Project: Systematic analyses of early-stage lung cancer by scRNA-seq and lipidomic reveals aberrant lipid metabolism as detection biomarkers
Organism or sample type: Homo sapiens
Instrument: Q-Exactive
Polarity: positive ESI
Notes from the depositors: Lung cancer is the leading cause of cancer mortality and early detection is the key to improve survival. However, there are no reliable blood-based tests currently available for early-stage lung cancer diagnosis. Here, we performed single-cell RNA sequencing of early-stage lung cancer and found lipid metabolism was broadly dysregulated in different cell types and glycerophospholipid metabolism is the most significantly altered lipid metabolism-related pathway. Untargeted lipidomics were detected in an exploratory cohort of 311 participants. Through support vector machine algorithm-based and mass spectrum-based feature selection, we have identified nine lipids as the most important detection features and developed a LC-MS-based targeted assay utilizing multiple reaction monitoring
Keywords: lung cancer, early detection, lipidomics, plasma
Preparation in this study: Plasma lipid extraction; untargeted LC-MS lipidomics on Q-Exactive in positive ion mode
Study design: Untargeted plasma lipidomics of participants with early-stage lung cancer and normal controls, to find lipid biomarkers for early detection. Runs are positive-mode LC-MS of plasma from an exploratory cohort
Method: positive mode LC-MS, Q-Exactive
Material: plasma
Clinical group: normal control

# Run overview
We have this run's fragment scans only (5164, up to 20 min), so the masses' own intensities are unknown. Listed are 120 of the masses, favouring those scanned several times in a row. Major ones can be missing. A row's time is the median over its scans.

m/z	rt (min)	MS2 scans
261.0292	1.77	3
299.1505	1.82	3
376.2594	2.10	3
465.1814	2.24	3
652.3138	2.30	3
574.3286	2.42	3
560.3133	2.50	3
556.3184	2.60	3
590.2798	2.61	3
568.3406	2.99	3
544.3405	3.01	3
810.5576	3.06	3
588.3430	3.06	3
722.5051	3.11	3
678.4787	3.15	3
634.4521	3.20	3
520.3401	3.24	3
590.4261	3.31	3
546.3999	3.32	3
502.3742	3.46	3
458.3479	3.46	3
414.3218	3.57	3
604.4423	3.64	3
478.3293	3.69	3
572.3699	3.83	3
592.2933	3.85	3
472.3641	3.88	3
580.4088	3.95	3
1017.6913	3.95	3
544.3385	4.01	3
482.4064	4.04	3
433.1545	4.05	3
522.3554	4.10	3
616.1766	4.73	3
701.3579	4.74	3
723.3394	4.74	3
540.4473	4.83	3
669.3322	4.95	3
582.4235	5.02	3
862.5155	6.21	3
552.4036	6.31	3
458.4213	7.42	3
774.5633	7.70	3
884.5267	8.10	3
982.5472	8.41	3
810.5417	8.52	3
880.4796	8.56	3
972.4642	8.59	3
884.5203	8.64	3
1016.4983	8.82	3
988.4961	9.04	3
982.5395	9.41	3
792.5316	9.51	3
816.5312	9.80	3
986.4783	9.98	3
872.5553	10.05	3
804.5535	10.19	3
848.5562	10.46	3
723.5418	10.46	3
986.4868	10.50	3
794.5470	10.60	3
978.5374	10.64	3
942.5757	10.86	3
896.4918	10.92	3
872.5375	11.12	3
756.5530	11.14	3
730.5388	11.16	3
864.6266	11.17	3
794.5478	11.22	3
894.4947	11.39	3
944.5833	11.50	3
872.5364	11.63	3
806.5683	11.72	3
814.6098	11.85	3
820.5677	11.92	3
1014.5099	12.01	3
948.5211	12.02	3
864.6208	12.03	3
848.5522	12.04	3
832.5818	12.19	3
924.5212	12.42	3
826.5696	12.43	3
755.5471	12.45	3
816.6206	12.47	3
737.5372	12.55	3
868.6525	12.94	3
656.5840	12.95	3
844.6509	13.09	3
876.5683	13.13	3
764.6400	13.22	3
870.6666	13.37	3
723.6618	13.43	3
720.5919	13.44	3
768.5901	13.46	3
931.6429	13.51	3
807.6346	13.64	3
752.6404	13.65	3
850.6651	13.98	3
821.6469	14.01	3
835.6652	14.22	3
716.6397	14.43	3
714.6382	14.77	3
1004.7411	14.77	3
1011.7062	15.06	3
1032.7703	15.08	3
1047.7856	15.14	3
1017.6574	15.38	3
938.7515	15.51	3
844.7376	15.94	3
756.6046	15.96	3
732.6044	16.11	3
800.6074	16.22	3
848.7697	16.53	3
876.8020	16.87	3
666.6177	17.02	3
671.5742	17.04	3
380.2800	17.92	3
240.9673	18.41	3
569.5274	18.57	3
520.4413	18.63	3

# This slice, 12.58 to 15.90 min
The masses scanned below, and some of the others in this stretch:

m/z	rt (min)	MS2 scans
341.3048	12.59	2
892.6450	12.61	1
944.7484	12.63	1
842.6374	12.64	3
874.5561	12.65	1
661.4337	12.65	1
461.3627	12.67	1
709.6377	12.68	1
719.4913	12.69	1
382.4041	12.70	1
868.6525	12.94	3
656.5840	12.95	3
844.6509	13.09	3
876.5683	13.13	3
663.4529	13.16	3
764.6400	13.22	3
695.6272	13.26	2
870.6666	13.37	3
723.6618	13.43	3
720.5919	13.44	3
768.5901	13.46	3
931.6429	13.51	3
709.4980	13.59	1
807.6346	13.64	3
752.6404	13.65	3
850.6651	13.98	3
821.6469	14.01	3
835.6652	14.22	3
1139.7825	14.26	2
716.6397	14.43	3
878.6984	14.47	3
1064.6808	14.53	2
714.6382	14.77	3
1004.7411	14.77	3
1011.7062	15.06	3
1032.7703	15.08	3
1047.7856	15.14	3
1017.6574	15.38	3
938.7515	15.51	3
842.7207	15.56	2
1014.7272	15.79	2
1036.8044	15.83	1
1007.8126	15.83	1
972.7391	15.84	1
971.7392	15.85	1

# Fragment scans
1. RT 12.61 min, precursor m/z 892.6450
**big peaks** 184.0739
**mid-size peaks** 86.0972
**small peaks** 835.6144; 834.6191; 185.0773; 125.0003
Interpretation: Ion formula probably C51H91NO9P+.
Assigned peaks: 184.0739 = C5H15NO4P+; 125.0003 = C2H6O4P+; 86.0972 = C5H12N+

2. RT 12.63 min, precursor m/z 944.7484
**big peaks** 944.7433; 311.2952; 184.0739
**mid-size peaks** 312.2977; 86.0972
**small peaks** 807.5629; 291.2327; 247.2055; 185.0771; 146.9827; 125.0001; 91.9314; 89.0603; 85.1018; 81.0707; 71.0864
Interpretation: Low-mass fragments fit 86.0972 C5H12N+, 85.1018 C6H13+, 71.0864 C5H11+.

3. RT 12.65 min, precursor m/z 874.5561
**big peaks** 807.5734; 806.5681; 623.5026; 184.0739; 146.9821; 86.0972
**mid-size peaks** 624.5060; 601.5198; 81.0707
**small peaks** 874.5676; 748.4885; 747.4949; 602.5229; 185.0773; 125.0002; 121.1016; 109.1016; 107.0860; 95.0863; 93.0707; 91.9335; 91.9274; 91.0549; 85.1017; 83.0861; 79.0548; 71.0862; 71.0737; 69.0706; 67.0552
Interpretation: Low-mass fragments fit 95.0863 C7H11+, 93.0707 C7H9+, 86.0972 C5H12N+, 83.0861 C6H11+, 81.0707 C6H9+, 69.0706 C5H9+, 67.0552 C5H7+.

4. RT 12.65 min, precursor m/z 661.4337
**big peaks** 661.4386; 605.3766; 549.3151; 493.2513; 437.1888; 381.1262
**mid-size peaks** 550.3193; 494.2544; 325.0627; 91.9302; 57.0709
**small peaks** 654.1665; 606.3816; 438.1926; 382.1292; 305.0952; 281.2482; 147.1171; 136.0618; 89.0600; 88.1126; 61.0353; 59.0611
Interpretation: Ion formula probably C42H62O4P+.
Ranked candidates for C42H61O4P [M+H]+: 15% CC(C)(C)c1ccc(OP2(=O)Oc3c(cc(C(C)(C)C)cc3C(C)(C)C)-c3cc(C(C)(C)C)cc(C(C)(C)C)c3O2)c(C(C)(C)C)c1 (in silico); 85% not listed
Assigned peaks: 661.4386 = C42H62O4P+ (precursor); 605.3766 = C38H54O4P+; 549.3151 = C34H46O4P+; 493.2513 = C30H38O4P+; 437.1888 = C26H30O4P+; 381.1262 = C22H22O4P+; 325.0627 = C18H14O4P+; 147.1171 = C11H15+; 57.0709 = C4H9+

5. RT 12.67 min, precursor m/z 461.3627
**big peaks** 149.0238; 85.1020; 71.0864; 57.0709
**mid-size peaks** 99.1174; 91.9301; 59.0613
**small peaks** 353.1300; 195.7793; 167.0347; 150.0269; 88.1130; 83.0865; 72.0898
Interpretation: [M+H]+ of C29H48O4; a weak lead is CC(C)CCCCCCCCOC(=O)c1ccccc1C(=O)OCCCCCCCC(C)C or something close to it.
Ranked candidates for C29H48O4 [M+H]+: 11% CC(C)CCCCCCCCOC(=O)c1ccccc1C(=O)OCCCCCCCC(C)C; 8% 1-O-decyl 2-O-undecyl benzene-1,2-dicarboxylate, CCCCCCCCCCCOC(=O)c1ccccc1C(=O)OCCCCCCCCCC; 5% CC(C)CCCCCCCCCCOC(=O)c1ccccc1C(=O)OCCCCCC(C)C; 4% 1-O-decyl 2-O-(9-methyldecyl) benzene-1,2-dicarboxylate, CCCCCCCCCCOC(=O)c1ccccc1C(=O)OCCCCCCCCC(C)C; 3% 2-O-(8-methylnonyl) 1-O-undecyl benzene-1,2-dicarboxylate, CCCCCCCCCCCOC(=O)c1ccccc1C(=O)OCCCCCCCC(C)C; 69% not listed
Assigned peaks: 149.0238 = C8H5O3+; 99.1174 = C7H15+; 85.1020 = C6H13+; 71.0864 = C5H11+; 57.0709 = C4H9+

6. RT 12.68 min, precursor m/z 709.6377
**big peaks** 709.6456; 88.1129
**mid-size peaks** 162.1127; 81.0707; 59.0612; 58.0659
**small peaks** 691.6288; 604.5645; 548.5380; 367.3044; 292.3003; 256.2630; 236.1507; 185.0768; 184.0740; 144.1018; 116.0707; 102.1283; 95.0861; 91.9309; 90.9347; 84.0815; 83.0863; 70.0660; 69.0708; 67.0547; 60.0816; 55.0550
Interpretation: Precursor loses H2O to 691.6288. Low-mass fragments fit 116.0707 C5H10NO2+, 102.1283 C6H16N+, 95.0861 C7H11+, 88.1129 C5H14N+, 84.0815 C5H10N+, 83.0863 C6H11+, 81.0707 C6H9+, 70.0660 C4H8N+, 69.0708 C5H9+, 67.0547 C5H7+, 60.0816 C3H10N+, 59.0612 C2H7N2+, 58.0659 C3H8N+, 55.0550 C4H7+.

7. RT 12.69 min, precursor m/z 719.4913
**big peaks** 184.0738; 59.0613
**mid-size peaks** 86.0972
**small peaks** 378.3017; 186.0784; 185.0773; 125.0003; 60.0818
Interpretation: Low-mass fragments fit 86.0972 C5H12N+, 59.0613 C2H7N2+.

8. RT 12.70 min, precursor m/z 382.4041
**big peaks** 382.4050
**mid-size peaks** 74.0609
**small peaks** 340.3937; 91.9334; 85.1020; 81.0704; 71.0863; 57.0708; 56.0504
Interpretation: [M+H]+ of C25H51NO; a weak lead is N-docosyl-N-methylacetamide, CCCCCCCCCCCCCCCCCCCCCCN(C)C(C)=O or something close to it.
Assigned peaks: 382.4050 = C25H52NO+ (precursor); 340.3937 = C23H50N+; 85.1020 = C6H13+; 81.0704 = C6H9+; 74.0609 = C3H8NO+; 71.0863 = C5H11+; 57.0708 = C4H9+; 56.0504 = C3H6N+

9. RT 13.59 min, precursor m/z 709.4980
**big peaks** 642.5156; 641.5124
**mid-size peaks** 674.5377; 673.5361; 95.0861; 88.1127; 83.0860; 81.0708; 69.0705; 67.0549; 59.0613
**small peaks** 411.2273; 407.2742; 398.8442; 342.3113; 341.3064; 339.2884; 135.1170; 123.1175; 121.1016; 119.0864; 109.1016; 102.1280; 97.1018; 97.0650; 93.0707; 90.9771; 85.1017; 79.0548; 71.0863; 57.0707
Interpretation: Low-mass fragments fit 109.1016 C8H13+, 97.1018 C7H13+, 95.0861 C7H11+, 88.1127 C5H14N+, 85.1017 C6H13+, 83.0860 C6H11+, 81.0708 C6H9+, 71.0863 C5H11+, 69.0705 C5H9+, 67.0549 C5H7+, 59.0613 C2H7N2+, 57.0707 C4H9+.

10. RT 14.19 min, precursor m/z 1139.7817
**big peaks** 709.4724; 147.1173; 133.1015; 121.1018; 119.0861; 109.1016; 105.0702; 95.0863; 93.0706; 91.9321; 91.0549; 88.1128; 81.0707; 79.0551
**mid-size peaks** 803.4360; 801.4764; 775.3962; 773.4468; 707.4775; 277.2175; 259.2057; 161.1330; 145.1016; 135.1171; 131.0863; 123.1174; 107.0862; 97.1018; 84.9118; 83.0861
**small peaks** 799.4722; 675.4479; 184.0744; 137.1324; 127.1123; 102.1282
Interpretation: Ion formula probably C60H115O17S+.
Assigned peaks: 801.4764 = C38H73O15S+; 799.4722 = C38H71O17+; 709.4724 = C36H69O13+; 707.4775 = C37H71O10S+; 277.2175 = C18H29O2+; 259.2057 = C18H27O+; 161.1330 = C12H17+; 147.1173 = C11H15+; 145.1016 = C11H13+; 137.1324 = C10H17+; 135.1171 = C10H15+; 133.1015 = C10H13+; 131.0863 = C10H11+; 127.1123 = C8H15O+; 123.1174 = C9H15+; 121.1018 = C9H13+; 119.0861 = C9H11+; 109.1016 = C8H13+; 107.0862 = C8H11+; 105.0702 = C8H9+; 97.1018 = C7H13+; 95.0863 = C7H11+; 93.0706 = C7H9+; 91.0549 = C7H7+; 83.0861 = C6H11+; 81.0707 = C6H9+; 79.0551 = C6H7+

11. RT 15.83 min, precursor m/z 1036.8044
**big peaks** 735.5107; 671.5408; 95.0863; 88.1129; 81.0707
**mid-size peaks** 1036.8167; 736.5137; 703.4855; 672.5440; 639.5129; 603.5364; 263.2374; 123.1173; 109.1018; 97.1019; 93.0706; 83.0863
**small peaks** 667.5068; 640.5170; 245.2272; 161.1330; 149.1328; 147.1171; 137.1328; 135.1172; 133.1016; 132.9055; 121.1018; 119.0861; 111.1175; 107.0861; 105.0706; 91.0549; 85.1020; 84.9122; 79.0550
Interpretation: Low-mass fragments fit 133.1016 C10H13+, 123.1173 C9H15+, 121.1018 C9H13+, 119.0861 C9H11+, 109.1018 C8H13+, 107.0861 C8H11+, 105.0706 C8H9+, 97.1019 C7H13+, 95.0863 C7H11+, 93.0706 C7H9+, 91.0549 C7H7+, 88.1129 C5H14N+, 85.1020 C6H13+, 83.0863 C6H11+, 81.0707 C6H9+, 79.0550 C6H7+.

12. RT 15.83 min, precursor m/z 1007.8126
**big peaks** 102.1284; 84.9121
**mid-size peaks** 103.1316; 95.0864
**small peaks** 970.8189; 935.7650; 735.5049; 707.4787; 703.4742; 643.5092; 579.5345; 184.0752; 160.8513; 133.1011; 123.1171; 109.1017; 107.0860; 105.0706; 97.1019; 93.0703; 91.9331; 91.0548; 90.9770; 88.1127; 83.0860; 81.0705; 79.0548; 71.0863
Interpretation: Low-mass fragments fit 102.1284 C6H16N+, 95.0864 C7H11+, 88.1127 C5H14N+, 81.0705 C6H9+.

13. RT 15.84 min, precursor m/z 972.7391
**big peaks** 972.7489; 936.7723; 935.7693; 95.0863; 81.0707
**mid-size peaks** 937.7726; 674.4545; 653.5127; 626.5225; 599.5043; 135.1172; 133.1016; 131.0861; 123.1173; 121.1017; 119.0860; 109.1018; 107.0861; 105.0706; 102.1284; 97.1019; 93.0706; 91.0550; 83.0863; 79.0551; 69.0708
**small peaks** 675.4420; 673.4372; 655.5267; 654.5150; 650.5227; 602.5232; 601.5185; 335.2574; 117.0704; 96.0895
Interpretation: Precursor loses HCl to 936.7723. Low-mass fragments fit 133.1016 C10H13+, 131.0861 C10H11+, 123.1173 C9H15+, 121.1017 C9H13+, 119.0860 C9H11+, 117.0704 C9H9+, 109.1018 C8H13+, 107.0861 C8H11+, 105.0706 C8H9+, 102.1284 C6H16N+, 97.1019 C7H13+, 95.0863 C7H11+, 93.0706 C7H9+, 91.0550 C7H7+, 83.0863 C6H11+, 81.0707 C6H9+, 79.0551 C6H7+, 69.0708 C5H9+. Commonly read as 91.0550 (benzyl or tropylium), though other structures fit.

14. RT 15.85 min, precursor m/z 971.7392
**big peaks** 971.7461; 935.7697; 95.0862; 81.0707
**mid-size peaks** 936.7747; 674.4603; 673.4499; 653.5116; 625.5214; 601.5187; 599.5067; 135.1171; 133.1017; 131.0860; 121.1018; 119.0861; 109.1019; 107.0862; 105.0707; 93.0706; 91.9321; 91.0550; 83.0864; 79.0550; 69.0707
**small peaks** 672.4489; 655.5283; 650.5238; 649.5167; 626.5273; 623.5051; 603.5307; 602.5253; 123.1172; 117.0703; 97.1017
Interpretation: Precursor loses HCl to 935.7697. Low-mass fragments fit 133.1017 C10H13+, 131.0860 C10H11+, 123.1172 C9H15+, 121.1018 C9H13+, 119.0861 C9H11+, 117.0703 C9H9+, 109.1019 C8H13+, 107.0862 C8H11+, 105.0707 C8H9+, 97.1017 C7H13+, 95.0862 C7H11+, 93.0706 C7H9+, 91.0550 C7H7+, 83.0864 C6H11+, 81.0707 C6H9+, 79.0550 C6H7+, 69.0707 C5H9+. Commonly read as 91.0550 (benzyl or tropylium), though other structures fit.

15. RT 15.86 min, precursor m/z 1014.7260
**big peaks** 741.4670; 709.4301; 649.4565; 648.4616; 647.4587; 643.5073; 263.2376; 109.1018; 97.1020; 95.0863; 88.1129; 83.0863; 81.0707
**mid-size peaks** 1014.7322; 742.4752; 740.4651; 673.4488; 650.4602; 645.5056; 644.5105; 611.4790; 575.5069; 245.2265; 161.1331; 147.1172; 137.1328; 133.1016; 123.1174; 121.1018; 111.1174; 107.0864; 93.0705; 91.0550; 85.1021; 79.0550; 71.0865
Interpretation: Low-mass fragments fit 161.1331 C12H17+, 123.1174 C9H15+, 121.1018 C9H13+, 111.1174 C8H15+, 109.1018 C8H13+, 107.0864 C8H11+, 97.1020 C7H13+, 95.0863 C7H11+, 93.0705 C7H9+, 91.0550 C7H7+, 88.1129 C5H14N+, 85.1021 C6H13+, 83.0863 C6H11+, 81.0707 C6H9+, 79.0550 C6H7+, 71.0865 C5H11+. Commonly read as 91.0550 (benzyl or tropylium), though other structures fit.

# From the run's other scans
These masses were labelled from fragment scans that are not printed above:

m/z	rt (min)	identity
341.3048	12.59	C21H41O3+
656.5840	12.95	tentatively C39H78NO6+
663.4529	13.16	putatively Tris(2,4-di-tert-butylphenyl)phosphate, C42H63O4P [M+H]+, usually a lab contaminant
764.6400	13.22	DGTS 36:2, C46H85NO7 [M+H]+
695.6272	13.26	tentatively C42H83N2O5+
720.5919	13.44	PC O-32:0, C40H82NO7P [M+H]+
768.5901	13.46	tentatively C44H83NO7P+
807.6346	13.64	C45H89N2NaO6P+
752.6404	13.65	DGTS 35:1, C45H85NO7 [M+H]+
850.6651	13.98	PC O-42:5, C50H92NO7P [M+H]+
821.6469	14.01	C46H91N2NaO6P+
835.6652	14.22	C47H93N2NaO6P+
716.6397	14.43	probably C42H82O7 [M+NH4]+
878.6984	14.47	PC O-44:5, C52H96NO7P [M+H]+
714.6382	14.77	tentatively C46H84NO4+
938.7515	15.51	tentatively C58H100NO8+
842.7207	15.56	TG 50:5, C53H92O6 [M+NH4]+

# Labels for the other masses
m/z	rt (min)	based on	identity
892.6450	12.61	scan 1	tentatively C51H91NO9P+
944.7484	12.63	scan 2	no label
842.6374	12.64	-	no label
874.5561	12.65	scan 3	no label
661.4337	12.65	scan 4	tentatively C42H62O4P+
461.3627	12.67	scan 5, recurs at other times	tentatively CC(C)CCCCCCCCOC(=O)c1ccccc1C(=O)OCCCCCCCC(C)C or an isomer, C29H48O4 [M+H]+, usually a lab contaminant (perhaps background, or a peak's tail)
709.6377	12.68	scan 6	no label
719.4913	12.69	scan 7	no label
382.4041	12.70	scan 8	tentatively N-docosyl-N-methylacetamide or an isomer, C25H51NO [M+H]+
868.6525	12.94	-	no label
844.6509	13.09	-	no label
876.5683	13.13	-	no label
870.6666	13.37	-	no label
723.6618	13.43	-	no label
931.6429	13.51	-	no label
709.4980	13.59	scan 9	no label
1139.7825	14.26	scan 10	tentatively C60H115O17S+
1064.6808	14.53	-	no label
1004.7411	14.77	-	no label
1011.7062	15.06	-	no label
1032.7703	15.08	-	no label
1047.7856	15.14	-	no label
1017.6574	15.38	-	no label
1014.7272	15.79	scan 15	no label
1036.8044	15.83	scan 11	no label
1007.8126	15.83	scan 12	no label
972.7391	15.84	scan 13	no label
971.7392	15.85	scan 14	no label